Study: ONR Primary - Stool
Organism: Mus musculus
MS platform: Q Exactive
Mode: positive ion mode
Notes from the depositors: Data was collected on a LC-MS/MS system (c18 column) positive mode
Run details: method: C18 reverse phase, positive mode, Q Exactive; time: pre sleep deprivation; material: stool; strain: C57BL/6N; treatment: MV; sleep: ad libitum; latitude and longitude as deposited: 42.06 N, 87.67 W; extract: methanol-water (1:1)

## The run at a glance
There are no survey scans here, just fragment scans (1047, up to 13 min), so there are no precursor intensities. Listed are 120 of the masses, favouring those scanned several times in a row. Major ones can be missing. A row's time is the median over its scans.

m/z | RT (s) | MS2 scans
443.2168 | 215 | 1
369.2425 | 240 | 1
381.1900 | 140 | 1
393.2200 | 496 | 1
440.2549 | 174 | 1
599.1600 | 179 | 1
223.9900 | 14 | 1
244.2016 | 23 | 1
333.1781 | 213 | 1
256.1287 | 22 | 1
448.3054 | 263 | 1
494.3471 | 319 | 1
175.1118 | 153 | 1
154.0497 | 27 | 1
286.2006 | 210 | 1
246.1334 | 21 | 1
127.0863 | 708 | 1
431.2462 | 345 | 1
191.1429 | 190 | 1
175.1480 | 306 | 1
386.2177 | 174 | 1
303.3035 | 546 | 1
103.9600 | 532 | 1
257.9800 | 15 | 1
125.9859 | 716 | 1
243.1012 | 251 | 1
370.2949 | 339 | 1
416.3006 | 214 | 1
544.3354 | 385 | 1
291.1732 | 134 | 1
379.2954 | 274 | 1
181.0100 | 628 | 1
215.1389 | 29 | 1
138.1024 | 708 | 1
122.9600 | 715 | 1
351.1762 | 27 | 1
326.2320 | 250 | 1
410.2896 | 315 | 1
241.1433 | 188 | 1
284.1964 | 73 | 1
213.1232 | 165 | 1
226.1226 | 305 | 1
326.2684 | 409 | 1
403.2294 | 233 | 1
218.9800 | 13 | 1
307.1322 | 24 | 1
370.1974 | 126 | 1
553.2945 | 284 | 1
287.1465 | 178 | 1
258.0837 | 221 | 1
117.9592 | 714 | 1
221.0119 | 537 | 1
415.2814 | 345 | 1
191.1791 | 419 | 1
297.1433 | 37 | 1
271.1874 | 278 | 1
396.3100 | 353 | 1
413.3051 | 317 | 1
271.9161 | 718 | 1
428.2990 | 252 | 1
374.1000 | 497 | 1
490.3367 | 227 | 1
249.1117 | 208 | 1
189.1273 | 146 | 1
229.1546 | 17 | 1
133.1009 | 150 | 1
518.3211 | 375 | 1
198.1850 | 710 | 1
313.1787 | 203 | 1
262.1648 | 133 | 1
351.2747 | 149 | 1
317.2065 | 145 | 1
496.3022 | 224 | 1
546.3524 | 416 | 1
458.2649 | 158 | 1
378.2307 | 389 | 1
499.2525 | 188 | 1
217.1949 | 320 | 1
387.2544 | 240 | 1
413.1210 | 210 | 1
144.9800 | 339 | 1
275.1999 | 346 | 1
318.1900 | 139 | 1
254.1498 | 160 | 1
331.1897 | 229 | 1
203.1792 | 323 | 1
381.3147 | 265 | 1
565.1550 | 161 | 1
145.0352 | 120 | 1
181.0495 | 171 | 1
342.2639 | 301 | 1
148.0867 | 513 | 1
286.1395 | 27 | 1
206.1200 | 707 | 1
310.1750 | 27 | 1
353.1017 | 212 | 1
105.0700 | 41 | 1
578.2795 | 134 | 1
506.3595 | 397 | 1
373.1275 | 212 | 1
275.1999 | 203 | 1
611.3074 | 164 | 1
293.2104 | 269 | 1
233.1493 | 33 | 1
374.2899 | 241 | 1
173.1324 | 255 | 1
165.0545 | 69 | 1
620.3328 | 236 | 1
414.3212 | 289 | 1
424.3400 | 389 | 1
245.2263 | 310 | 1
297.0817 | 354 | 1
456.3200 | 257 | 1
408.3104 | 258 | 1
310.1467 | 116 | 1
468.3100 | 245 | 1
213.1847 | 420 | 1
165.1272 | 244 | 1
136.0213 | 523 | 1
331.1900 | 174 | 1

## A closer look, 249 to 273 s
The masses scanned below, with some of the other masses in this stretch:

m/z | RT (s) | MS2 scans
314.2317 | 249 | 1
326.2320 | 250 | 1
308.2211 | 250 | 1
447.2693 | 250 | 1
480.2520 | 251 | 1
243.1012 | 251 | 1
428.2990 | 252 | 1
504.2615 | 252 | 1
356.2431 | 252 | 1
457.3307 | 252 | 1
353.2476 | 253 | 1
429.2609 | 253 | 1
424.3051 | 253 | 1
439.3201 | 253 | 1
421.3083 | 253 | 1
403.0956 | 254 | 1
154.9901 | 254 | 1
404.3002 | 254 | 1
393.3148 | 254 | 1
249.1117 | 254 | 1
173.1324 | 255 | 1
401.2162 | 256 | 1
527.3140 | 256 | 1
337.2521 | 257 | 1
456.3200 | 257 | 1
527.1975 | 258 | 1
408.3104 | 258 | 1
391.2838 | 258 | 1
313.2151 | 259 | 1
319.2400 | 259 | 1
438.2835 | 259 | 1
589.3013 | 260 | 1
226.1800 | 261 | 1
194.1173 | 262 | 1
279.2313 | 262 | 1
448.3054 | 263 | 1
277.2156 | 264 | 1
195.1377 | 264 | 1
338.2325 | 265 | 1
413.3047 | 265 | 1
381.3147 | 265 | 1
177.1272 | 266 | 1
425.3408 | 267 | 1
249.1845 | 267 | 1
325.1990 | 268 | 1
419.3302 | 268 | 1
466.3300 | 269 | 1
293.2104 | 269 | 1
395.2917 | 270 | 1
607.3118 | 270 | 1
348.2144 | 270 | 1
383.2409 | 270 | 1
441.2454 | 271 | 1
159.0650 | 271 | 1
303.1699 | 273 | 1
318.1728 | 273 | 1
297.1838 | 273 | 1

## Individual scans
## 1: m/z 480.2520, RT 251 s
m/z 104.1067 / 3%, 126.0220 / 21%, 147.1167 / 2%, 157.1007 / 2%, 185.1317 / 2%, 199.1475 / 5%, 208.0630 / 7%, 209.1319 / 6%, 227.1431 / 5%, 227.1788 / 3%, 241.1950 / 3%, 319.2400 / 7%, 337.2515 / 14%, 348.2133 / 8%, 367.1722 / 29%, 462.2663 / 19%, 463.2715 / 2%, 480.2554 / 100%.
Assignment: Low-mass fragments fit 157.1007 C12H13+, 147.1167 C11H15+, 104.1067 C5H14NO+. Formula: undetermined. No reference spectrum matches.

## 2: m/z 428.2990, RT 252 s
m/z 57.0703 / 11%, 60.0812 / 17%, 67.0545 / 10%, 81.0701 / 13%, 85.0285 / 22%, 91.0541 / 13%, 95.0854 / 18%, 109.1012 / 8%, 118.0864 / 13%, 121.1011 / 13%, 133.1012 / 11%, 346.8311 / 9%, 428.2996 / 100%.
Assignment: CAR 16:2;O2, C23H41NO6, [M+H]+; acylcarnitine by its class-specific fragments. The places of the oxygens and of any double bond are not determined.
Peaks:
428.2996 C23H42NO6+ precursor
133.1012 C10H13+
121.1011 C9H13+
118.0864 C5H12NO2+
109.1012 C8H13+
95.0854 C7H11+
91.0541 C7H7+
85.0285 C4H5O2+
81.0701 C6H9+
67.0545 C5H7+
60.0812 C3H10N+
57.0703 C4H9+

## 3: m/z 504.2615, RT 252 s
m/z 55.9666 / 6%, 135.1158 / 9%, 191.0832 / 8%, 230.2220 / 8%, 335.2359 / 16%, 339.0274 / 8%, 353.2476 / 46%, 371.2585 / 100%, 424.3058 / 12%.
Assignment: Composition C24H42NO8S+; not identified further. A better scan would help confirm this.

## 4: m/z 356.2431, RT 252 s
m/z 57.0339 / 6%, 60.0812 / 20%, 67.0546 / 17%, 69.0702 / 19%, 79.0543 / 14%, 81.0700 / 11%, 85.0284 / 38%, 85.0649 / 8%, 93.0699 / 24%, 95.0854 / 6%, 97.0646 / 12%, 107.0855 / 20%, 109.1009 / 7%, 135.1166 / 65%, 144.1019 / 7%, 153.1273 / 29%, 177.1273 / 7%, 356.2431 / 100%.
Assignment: acylcarnitine; CAR 12:2;O; C19H33NO5; [M+H]+. The places of the oxygens and of any double bond are not determined.
Peaks:
356.2431 C19H34NO5+ precursor
177.1273 C12H17O+
153.1273 C10H17O+
144.1019 C7H14NO2+
135.1166 C10H15+
109.1009 C8H13+
107.0855 C8H11+
97.0646 C6H9O+
95.0854 C7H11+
93.0699 C7H9+
85.0649 C5H9O+
85.0284 C4H5O2+
81.0700 C6H9+
79.0543 C6H7+
69.0702 C5H9+
67.0546 C5H7+
60.0812 C3H10N+
57.0339 C3H5O+

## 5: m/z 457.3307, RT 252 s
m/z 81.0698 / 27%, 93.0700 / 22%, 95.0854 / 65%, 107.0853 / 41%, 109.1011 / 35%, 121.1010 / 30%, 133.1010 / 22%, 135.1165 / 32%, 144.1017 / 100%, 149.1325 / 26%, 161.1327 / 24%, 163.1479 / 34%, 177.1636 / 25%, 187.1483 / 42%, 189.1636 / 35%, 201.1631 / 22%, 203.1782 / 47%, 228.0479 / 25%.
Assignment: Composition C29H45O4+; not identified further. A better scan would help confirm this.
Peaks:
201.1631 C15H21+
189.1636 C14H21+
187.1483 C14H19+
177.1636 C13H21+
163.1479 C12H19+
161.1327 C12H17+
149.1325 C11H17+
135.1165 C10H15+
133.1010 C10H13+
121.1010 C9H13+
109.1011 C8H13+
107.0853 C8H11+
95.0854 C7H11+
93.0700 C7H9+
81.0698 C6H9+
Structure candidates for C29H44O4 [M+H]+, most likely first:
30-Norhederagenin, C=C1CCC2(C(=O)O)CCC3(C)C(=CCC4C5(C)CCC(O)C(C)(CO)C5CCC43C)C2C1, p=0.21
CC1=C2C3=CCC4C5(C)CC(O)C(O)C(C)C5CCC4(C)C3(C)CCC2(C(=O)O)CCC1C, p=0.08
C=C1CCC2(C(=O)O)CCC3(C)C(=CCC4C5(C)CC(O)C(O)C(C)(C)C5CCC43C)C2C1, p=0.04
CC1C(=O)CCC2(C)C1CCC1(C)C2CC=C2C3C(O)C(C)(C)CCC3(C(=O)O)CCC21C, p=0.04
CC(C)=CCCC1=C2C(CC3(C)C2CC(O)C2C4(C)CCC(O)C(C)C4CCC23C)OC1=O, p=0.03
none of these, p=0.60

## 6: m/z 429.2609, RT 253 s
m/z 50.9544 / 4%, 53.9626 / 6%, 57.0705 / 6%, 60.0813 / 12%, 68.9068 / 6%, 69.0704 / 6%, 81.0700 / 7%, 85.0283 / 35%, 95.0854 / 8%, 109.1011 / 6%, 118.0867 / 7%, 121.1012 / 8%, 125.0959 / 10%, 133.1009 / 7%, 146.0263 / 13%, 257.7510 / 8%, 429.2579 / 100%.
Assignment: Low-mass fragments fit 133.1009 C10H13+, 125.0959 C8H13O+, 121.1012 C9H13+, 118.0867 C5H12NO2+, 109.1011 C8H13+, 95.0854 C7H11+, 85.0283 C4H5O2+, 81.0700 C6H9+, 60.0813 C3H10N+. Formula: undetermined. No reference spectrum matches.

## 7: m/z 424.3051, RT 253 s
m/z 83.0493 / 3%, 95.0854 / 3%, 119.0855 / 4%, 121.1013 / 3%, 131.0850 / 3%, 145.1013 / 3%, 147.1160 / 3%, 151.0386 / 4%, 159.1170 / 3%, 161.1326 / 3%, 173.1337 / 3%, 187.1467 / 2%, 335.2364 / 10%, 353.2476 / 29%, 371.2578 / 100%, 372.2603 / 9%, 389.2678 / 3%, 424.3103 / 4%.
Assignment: [M+NH4]+ of C24H38O5; probably 3-Dehydrocholic acid, CC(CCC(=O)O)C1CCC2C3C(O)CC4CC(=O)CCC4(C)C3CC(O)C12C or a near isomer.
Peaks:
424.3103 C24H42NO5+ precursor
371.2578 C24H35O3+
353.2476 C24H33O2+
335.2364 C24H31O+
119.0855 C9H11+
Structure candidates for C24H38O5 [M+NH4]+, most likely first:
3-Dehydrocholic acid, CC(CCC(=O)O)C1CCC2C3C(O)CC4CC(=O)CCC4(C)C3CC(O)C12C, p=0.38
none of these, p=0.62

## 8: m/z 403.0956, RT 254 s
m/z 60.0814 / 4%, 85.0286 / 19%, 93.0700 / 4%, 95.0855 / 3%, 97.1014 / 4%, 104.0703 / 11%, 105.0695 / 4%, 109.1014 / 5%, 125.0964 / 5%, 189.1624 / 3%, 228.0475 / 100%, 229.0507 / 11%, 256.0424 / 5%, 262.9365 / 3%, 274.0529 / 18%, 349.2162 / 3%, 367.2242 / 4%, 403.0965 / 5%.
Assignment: Tentative composition C19H19N2O6S+. A better scan would help confirm this.
Peaks:
403.0965 C19H19N2O6S+ precursor
274.0529 C14H12NO3S+
256.0424 C14H10NO2S+
228.0475 C13H10NOS+
125.0964 C8H13O+
109.1014 C8H13+
104.0703 C4H10NO2+
85.0286 C4H5O2+

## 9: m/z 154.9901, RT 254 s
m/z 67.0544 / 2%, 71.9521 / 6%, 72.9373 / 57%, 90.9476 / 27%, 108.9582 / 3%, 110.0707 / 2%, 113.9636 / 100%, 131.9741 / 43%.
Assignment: Likely inorganic or metal-containing ion.

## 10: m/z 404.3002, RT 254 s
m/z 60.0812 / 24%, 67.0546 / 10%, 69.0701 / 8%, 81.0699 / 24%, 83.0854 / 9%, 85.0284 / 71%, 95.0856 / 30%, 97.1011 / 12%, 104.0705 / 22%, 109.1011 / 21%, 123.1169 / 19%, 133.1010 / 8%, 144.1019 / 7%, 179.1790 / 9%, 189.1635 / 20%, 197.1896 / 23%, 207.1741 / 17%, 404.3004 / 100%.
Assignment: [M+H]+ of CAR 14:0;O2, C21H41NO6 (rule-based lipid annotation).
Peaks:
404.3004 C21H42NO6+ precursor
207.1741 C14H23O+
197.1896 C13H25O+
189.1635 C14H21+
179.1790 C13H23+
144.1019 C7H14NO2+
133.1010 C10H13+
123.1169 C9H15+
109.1011 C8H13+
104.0705 C4H10NO2+
97.1011 C7H13+
95.0856 C7H11+
85.0284 C4H5O2+
83.0854 C6H11+
81.0699 C6H9+
69.0701 C5H9+
67.0546 C5H7+
60.0812 C3H10N+

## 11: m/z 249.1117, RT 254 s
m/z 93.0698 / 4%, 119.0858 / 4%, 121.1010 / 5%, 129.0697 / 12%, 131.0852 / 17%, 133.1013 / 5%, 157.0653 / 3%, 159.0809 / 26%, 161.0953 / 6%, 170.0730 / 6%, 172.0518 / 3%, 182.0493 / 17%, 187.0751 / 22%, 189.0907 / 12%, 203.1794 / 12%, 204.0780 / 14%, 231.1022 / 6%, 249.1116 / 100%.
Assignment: Composition C14H17O4+; not identified further.
Peaks:
249.1116 C14H17O4+ precursor
231.1022 C14H15O3+
204.0780 C12H12O3+•
189.0907 C12H13O2+
187.0751 C12H11O2+
172.0518 C11H8O2+•
170.0730 C12H10O+•
161.0953 C11H13O+
159.0809 C11H11O+
157.0653 C11H9O+
133.1013 C10H13+
131.0852 C10H11+
129.0697 C10H9+
121.1010 C9H13+
119.0858 C9H11+
93.0698 C7H9+

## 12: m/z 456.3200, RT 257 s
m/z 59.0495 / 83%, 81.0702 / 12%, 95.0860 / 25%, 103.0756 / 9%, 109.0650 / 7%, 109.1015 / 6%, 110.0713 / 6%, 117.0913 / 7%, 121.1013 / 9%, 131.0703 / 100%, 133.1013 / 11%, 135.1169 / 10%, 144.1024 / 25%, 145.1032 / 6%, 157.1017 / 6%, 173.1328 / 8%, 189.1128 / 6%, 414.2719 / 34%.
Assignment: Low-mass fragments fit 173.1328 C13H17+, 135.1169 C10H15+, 133.1013 C10H13+, 131.0703 C6H11O3+, 121.1013 C9H13+, 117.0913 C6H13O2+, 110.0713 C5H8N3+, 109.1015 C8H13+, 109.0650 C7H9O+, 103.0756 C5H11O2+, 95.0860 C7H11+, 81.0702 C6H9+, 59.0495 C3H7O+. Formula: undetermined. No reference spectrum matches.

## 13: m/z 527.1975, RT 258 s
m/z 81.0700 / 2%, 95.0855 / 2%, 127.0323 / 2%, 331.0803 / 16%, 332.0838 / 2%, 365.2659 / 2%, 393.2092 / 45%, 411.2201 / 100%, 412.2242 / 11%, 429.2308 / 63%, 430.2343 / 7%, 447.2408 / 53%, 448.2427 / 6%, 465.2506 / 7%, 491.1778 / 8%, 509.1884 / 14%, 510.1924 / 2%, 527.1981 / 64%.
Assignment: Neutral losses: H2O to 509.1884, SO3 to 447.2408. Formula: undetermined. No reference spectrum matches.

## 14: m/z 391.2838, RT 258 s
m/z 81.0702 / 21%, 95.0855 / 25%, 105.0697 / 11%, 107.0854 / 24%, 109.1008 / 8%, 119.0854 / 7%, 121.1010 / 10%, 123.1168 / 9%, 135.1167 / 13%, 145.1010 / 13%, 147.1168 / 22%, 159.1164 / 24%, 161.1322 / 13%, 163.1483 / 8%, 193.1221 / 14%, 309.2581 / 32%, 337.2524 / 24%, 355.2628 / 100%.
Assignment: Composition C24H39O4+; not identified further.
Peaks:
355.2628 C24H35O2+
337.2524 C24H33O+
309.2581 C23H33+
193.1221 C12H17O2+
163.1483 C12H19+
161.1322 C12H17+
159.1164 C12H15+
147.1168 C11H15+
145.1010 C11H13+
135.1167 C10H15+
123.1168 C9H15+
121.1010 C9H13+
119.0854 C9H11+
109.1008 C8H13+
107.0854 C8H11+
105.0697 C8H9+
95.0855 C7H11+
81.0702 C6H9+

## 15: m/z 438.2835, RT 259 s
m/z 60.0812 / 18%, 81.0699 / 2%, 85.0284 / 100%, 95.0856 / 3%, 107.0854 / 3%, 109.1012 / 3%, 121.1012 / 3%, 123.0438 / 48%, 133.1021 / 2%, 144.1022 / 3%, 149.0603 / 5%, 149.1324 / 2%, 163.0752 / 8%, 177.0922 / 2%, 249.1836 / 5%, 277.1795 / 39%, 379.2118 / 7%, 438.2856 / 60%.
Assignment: CAR 17:4;O2, C24H39NO6, [M+H]+; acylcarnitine by its class-specific fragments.
Peaks:
438.2856 C24H40NO6+ precursor
379.2118 C21H31O6+
277.1795 C17H25O3+
163.0752 C10H11O2+
149.0603 C9H9O2+
123.0438 C7H7O2+
85.0284 C4H5O2+
60.0812 C3H10N+

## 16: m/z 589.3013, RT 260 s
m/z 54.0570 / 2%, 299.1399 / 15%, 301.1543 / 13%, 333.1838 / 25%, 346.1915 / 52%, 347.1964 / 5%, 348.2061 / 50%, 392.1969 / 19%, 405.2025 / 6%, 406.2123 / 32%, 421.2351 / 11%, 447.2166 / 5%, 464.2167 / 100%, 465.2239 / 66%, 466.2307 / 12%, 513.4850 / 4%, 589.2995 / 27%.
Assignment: Likely formula C33H40N4O6 ([M+H]+, ion C33H41N4O6+). Likely class: Tetrapyrroles and derivatives.
Peaks:
589.2995 C33H41N4O6+ precursor
464.2167 C26H30N3O5+
447.2166 C28H31O5+
421.2351 C25H31N3O3+•
406.2123 C24H28N3O3+
405.2025 C21H29N2O6+
392.1969 C23H26N3O3+
348.2061 C22H26N3O+
346.1915 C22H24N3O+
333.1838 C23H25O2+
301.1543 C17H21N2O3+
Structure candidates for C33H40N4O6 [M+H]+, most likely first:
CC=C1C(=CC2=NC(=Cc3[nH]c(CC4NC(=O)C(CC)=C4C)c(C)c3CCC(=O)O)C(CCC(=O)O)=C2C)NC(=O)C1C (in silico), p=0.10
none of these, p=0.90

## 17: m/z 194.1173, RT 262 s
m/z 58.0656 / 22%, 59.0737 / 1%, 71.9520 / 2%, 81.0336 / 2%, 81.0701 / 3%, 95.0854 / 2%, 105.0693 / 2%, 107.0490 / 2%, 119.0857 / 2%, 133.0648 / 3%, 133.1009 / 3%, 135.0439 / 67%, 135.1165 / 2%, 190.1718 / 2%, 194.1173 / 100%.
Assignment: Tentatively (4-carboxyphenyl)methyl-trimethylazanium, C[N+](C)(C)Cc1ccc(C(=O)O)cc1 or a related isomer (C11H16NO2, [M]+).
Peaks:
194.1173 C11H16NO2+ precursor
135.0439 C8H7O2+
133.0648 C9H9O+
58.0656 C3H8N+
Structure candidates for C11H16NO2 [M]+, most likely first:
(4-carboxyphenyl)methyl-trimethylazanium, C[N+](C)(C)Cc1ccc(C(=O)O)cc1, p=0.49
(3-carboxyphenyl)methyl-trimethylazanium, C[N+](C)(C)Cc1cccc(C(=O)O)c1, p=0.06
none of these, p=0.45

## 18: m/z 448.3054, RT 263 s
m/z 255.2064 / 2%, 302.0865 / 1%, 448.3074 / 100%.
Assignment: Composition C26H42NO5+; not identified further. A better scan would help confirm this.

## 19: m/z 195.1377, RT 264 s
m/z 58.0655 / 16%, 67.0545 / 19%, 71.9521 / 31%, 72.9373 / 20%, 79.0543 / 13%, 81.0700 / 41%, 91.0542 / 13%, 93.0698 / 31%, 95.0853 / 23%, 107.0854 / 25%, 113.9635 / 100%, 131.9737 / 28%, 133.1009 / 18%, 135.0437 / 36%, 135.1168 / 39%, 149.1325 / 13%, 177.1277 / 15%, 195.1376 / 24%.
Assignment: Likely formula C12H18O2 ([M+H]+, ion C12H19O2+). Likely class: Lactones.
Peaks:
195.1376 C12H19O2+ precursor
177.1277 C12H17O+
149.1325 C11H17+
135.1168 C10H15+
133.1009 C10H13+
107.0854 C8H11+
95.0853 C7H11+
93.0698 C7H9+
91.0542 C7H7+
81.0700 C6H9+
79.0543 C6H7+
67.0545 C5H7+

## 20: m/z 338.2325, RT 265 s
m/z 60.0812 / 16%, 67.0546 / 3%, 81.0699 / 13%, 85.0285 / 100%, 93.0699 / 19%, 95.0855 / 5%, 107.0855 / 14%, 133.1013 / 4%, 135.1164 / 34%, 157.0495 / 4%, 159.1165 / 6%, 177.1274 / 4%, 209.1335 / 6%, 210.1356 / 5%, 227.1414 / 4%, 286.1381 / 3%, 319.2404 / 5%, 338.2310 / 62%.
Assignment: Tentatively the lipid CAR 12:3 (C19H31NO4, [M+H]+).
Peaks:
338.2310 C19H32NO4+ precursor
177.1274 C12H17O+
159.1165 C12H15+
157.0495 C7H9O4+
135.1164 C10H15+
107.0855 C8H11+
95.0855 C7H11+
93.0699 C7H9+
85.0285 C4H5O2+
81.0699 C6H9+
60.0812 C3H10N+

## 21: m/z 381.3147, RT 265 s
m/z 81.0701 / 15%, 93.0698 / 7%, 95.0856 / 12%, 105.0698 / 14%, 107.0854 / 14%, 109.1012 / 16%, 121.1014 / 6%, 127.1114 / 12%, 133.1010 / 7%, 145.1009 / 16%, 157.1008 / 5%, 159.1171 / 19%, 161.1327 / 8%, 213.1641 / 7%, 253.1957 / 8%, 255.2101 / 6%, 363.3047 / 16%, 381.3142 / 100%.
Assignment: Likely formula C27H44O3 ([M+H-2H2O]+, ion C27H41O+).
Peaks:
381.3142 C27H41O+ precursor
363.3047 C27H39+
255.2101 C19H27+
253.1957 C19H25+
213.1641 C16H21+
161.1327 C12H17+
159.1171 C12H15+
157.1008 C12H13+
145.1009 C11H13+
133.1010 C10H13+
127.1114 C8H15O+
121.1014 C9H13+
109.1012 C8H13+
107.0854 C8H11+
105.0698 C8H9+
95.0856 C7H11+
93.0698 C7H9+
81.0701 C6H9+
Structure candidates, most likely first:
Secalciferol, C=C1CCC(O)CC1=CC=C1CCCC2(C)C1CCC2C(C)CCC(O)C(C)(C)O as [M+H-2H2O]+, p=0.24
3-hydroxy-5-cholestenoic acid, CC(CCCC(C)C1CCC2C3CC=C4CC(O)CCC4(C)C3CCC12C)C(=O)O as [M+H-2H2O]+, p=0.05
C=C(C)C=CCC(C)C1CCC2C3CC=C4CC(O)CCC4(C)C3=CCC12C as [M+H]+, p=0.04
CC(CCC(O)C(C)(C)O)C1CCC2C3=CC=C4CC(O)CCC4(C)C3CCC21C as [M+H-2H2O]+, p=0.04
none of these, p=0.63

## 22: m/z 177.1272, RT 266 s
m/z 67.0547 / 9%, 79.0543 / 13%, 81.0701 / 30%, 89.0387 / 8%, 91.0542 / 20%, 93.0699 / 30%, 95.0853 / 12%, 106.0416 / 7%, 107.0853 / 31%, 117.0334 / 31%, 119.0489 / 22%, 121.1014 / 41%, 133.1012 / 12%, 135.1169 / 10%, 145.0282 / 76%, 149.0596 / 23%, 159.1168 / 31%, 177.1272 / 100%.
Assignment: Comes out with scan 19, and together they fit one molecule, C12H18O2, as [M+H]+ there and [M+H-H2O]+ here. The ion is then C12H17O+.
Peaks:
177.1272 C12H17O+ precursor
159.1168 C12H15+
135.1169 C10H15+
133.1012 C10H13+
121.1014 C9H13+
119.0489 C8H7O+
107.0853 C8H11+
95.0853 C7H11+
93.0699 C7H9+
91.0542 C7H7+
89.0387 C7H5+
81.0701 C6H9+
79.0543 C6H7+
67.0547 C5H7+

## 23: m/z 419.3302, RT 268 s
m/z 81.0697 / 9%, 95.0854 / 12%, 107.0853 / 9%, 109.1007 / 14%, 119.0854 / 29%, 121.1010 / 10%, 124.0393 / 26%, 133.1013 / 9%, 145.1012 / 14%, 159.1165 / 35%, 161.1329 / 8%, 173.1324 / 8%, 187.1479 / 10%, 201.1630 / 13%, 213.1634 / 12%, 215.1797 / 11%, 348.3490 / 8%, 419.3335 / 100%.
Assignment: Low-mass fragments fit 173.1324 C13H17+, 161.1329 C12H17+, 159.1165 C12H15+, 145.1012 C11H13+, 133.1013 C10H13+, 124.0393 C6H6NO2+, 121.1010 C9H13+, 119.0854 C9H11+, 109.1007 C8H13+, 107.0853 C8H11+, 95.0854 C7H11+, 81.0697 C6H9+. Formula: undetermined. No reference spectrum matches.

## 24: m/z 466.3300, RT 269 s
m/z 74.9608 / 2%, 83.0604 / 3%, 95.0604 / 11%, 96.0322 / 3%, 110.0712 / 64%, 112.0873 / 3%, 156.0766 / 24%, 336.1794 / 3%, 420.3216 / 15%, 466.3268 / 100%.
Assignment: Low-mass fragments fit 156.0766 C6H10N3O2+, 112.0873 C5H10N3+, 110.0712 C5H8N3+, 95.0604 C5H7N2+. Formula: undetermined. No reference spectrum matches.

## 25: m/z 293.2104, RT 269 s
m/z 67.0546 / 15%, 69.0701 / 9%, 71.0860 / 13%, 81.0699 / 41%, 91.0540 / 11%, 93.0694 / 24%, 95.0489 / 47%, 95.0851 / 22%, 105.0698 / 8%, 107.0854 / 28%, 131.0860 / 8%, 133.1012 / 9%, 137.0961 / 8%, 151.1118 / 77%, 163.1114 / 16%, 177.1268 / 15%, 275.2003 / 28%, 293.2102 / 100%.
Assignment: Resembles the [M+H]+ spectrum of FA 18:4 (m/z 277.2162); the precursor differs by +O. (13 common, 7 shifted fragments) That gives C18H28O3 ([M+H]+). Treat the relationship as a lead only.
Peaks:
293.2102 C18H29O3+ precursor
275.2003 C18H27O2+
177.1268 C12H17O+
163.1114 C11H15O+
151.1118 C10H15O+
137.0961 C9H13O+
133.1012 C10H13+
131.0860 C10H11+
107.0854 C8H11+
105.0698 C8H9+
95.0851 C7H11+
95.0489 C6H7O+
93.0694 C7H9+
91.0540 C7H7+
81.0699 C6H9+
71.0860 C5H11+
69.0701 C5H9+
67.0546 C5H7+

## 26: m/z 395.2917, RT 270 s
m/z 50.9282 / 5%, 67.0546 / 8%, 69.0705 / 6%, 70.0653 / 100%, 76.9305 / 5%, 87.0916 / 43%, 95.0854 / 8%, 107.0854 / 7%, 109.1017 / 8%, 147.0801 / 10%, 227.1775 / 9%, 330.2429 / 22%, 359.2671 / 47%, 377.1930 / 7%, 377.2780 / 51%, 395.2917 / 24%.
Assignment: Likely formula C22H38N2O4 ([M+H]+, ion C22H39N2O4+).
Peaks:
395.2917 C22H39N2O4+ precursor
330.2429 C21H32NO2+
147.0801 C10H11O+
109.1017 C8H13+
107.0854 C8H11+
95.0854 C7H11+
87.0916 C4H11N2+
70.0653 C4H8N+
69.0705 C5H9+
67.0546 C5H7+

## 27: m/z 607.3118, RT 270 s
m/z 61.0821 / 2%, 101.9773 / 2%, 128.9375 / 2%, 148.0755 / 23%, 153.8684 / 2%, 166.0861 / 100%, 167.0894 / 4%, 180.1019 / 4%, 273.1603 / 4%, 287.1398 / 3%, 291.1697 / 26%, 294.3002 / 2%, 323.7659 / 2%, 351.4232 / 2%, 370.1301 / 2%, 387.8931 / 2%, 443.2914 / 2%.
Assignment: Composition C33H43N4O7+; not identified further.
Peaks:
291.1697 C16H23N2O3+
180.1019 C10H14NO2+
166.0861 C9H12NO2+
148.0755 C9H10NO+

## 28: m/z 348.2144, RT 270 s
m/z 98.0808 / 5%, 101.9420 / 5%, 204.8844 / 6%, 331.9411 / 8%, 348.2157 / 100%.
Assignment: Composition C18H31NNaO4+; not identified further. A better scan would help confirm this.

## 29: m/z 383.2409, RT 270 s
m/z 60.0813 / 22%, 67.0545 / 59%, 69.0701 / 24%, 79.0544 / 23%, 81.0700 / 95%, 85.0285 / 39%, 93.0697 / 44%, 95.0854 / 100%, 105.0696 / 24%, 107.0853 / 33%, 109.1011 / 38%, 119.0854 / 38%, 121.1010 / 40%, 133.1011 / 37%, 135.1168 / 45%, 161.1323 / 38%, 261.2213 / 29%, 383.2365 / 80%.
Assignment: Low-mass fragments fit 161.1323 C12H17+, 135.1168 C10H15+, 133.1011 C10H13+, 121.1010 C9H13+, 119.0854 C9H11+, 109.1011 C8H13+, 107.0853 C8H11+, 105.0696 C8H9+, 95.0854 C7H11+, 93.0697 C7H9+, 85.0285 C4H5O2+, 81.0700 C6H9+, 79.0544 C6H7+, 69.0701 C5H9+, 67.0545 C5H7+. Formula: undetermined. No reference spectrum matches.

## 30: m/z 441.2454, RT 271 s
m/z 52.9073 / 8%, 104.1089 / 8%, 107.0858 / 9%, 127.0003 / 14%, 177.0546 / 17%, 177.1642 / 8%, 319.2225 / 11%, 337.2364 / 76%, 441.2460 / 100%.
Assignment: Likely formula C21H38O8 ([M+Na]+, ion C21H38NaO8+).
Peaks:
441.2460 C21H38NaO8+ precursor
337.2364 C20H33O4+
177.1642 C13H21+
177.0546 C10H9O3+
127.0003 C3H4NaO4+
107.0858 C8H11+

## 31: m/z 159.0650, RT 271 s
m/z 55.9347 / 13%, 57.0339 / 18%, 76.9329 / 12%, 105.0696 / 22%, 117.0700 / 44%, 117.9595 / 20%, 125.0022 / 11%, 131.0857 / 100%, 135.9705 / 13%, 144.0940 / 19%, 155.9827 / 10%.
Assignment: Tentative composition C7H11O4+. A better scan would help confirm this.

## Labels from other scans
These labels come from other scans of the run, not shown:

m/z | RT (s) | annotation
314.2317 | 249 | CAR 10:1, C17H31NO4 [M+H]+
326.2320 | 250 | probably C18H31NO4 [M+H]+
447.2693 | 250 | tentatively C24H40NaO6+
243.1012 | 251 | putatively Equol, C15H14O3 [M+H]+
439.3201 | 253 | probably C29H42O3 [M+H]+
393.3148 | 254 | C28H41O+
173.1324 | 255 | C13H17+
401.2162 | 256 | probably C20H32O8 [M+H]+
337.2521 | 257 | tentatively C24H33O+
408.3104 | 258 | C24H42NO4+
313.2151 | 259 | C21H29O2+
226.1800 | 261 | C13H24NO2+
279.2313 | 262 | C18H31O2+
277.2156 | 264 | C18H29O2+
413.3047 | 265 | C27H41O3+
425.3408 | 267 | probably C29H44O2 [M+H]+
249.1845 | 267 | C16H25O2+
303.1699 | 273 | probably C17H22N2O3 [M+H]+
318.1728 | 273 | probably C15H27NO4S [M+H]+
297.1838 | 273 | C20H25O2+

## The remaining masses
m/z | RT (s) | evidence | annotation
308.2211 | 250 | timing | probably [M+H-H2O]+ of the molecule that gives 326.2320 (C18H31NO4)
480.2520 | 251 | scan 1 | no label
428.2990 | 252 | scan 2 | CAR 16:2;O2, C23H41NO6 [M+H]+
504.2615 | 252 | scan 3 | probably C24H42NO8S+
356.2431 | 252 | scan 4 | CAR 12:2;O, C19H33NO5 [M+H]+
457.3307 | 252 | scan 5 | probably C29H45O4+
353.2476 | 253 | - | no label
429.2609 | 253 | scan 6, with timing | probably [M+Na]+ of the molecule that gives 424.3051 (likely 3-Dehydrocholic acid or an isomer)
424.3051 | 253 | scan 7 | likely 3-Dehydrocholic acid or an isomer, C24H38O5 [M+NH4]+
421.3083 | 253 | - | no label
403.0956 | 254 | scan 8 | tentatively C19H19N2O6S+
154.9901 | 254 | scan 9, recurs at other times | probably an inorganic or metal-containing ion (perhaps background, or a peak's tail)
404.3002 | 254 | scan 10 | CAR 14:0;O2, C21H41NO6 [M+H]+
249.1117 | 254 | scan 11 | C14H17O4+
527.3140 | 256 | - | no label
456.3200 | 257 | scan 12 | no label
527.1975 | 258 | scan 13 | no label
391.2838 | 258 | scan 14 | C24H39O4+
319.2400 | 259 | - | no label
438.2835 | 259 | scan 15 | CAR 17:4;O2, C24H39NO6 [M+H]+
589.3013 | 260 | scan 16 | probably C33H40N4O6 [M+H]+
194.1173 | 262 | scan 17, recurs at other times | tentatively (4-carboxyphenyl)methyl-trimethylazanium or an isomer, C11H16NO2 [M]+, usually a lab contaminant (perhaps background, or a peak's tail)
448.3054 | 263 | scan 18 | probably C26H42NO5+
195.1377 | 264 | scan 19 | probably C12H18O2 [M+H]+
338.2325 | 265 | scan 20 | tentatively CAR 12:3, C19H31NO4 [M+H]+
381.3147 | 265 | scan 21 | probably C27H44O3 [M+H-2H2O]+
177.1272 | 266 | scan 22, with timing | probably [M+H-H2O]+ of the molecule that gives 195.1377 (C12H18O2)
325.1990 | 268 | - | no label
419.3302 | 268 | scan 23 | no label
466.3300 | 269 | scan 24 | no label
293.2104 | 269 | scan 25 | probably C18H28O3 [M+H]+
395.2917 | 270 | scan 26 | probably C22H38N2O4 [M+H]+
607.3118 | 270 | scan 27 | C33H43N4O7+
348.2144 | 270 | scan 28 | probably C18H31NNaO4+
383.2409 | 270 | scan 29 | no label
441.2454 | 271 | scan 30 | probably C21H38O8 [M+Na]+
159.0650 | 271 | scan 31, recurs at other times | tentatively C7H11O4+ (perhaps background, or a peak's tail)

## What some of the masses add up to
- At 250 s, 2 masses probably come from one molecule, C18H31NO4: 326.2320 [M+H]+ and 308.2211 [M+H-H2O]+.
- At 253 s, 2 masses probably come from one molecule, likely 3-Dehydrocholic acid or an isomer (C24H38O5): 424.3051 [M+NH4]+ and 429.2609 [M+Na]+.
- At 264 s, 2 masses probably come from one molecule, C12H18O2: 195.1377 [M+H]+ and 177.1272 [M+H-H2O]+.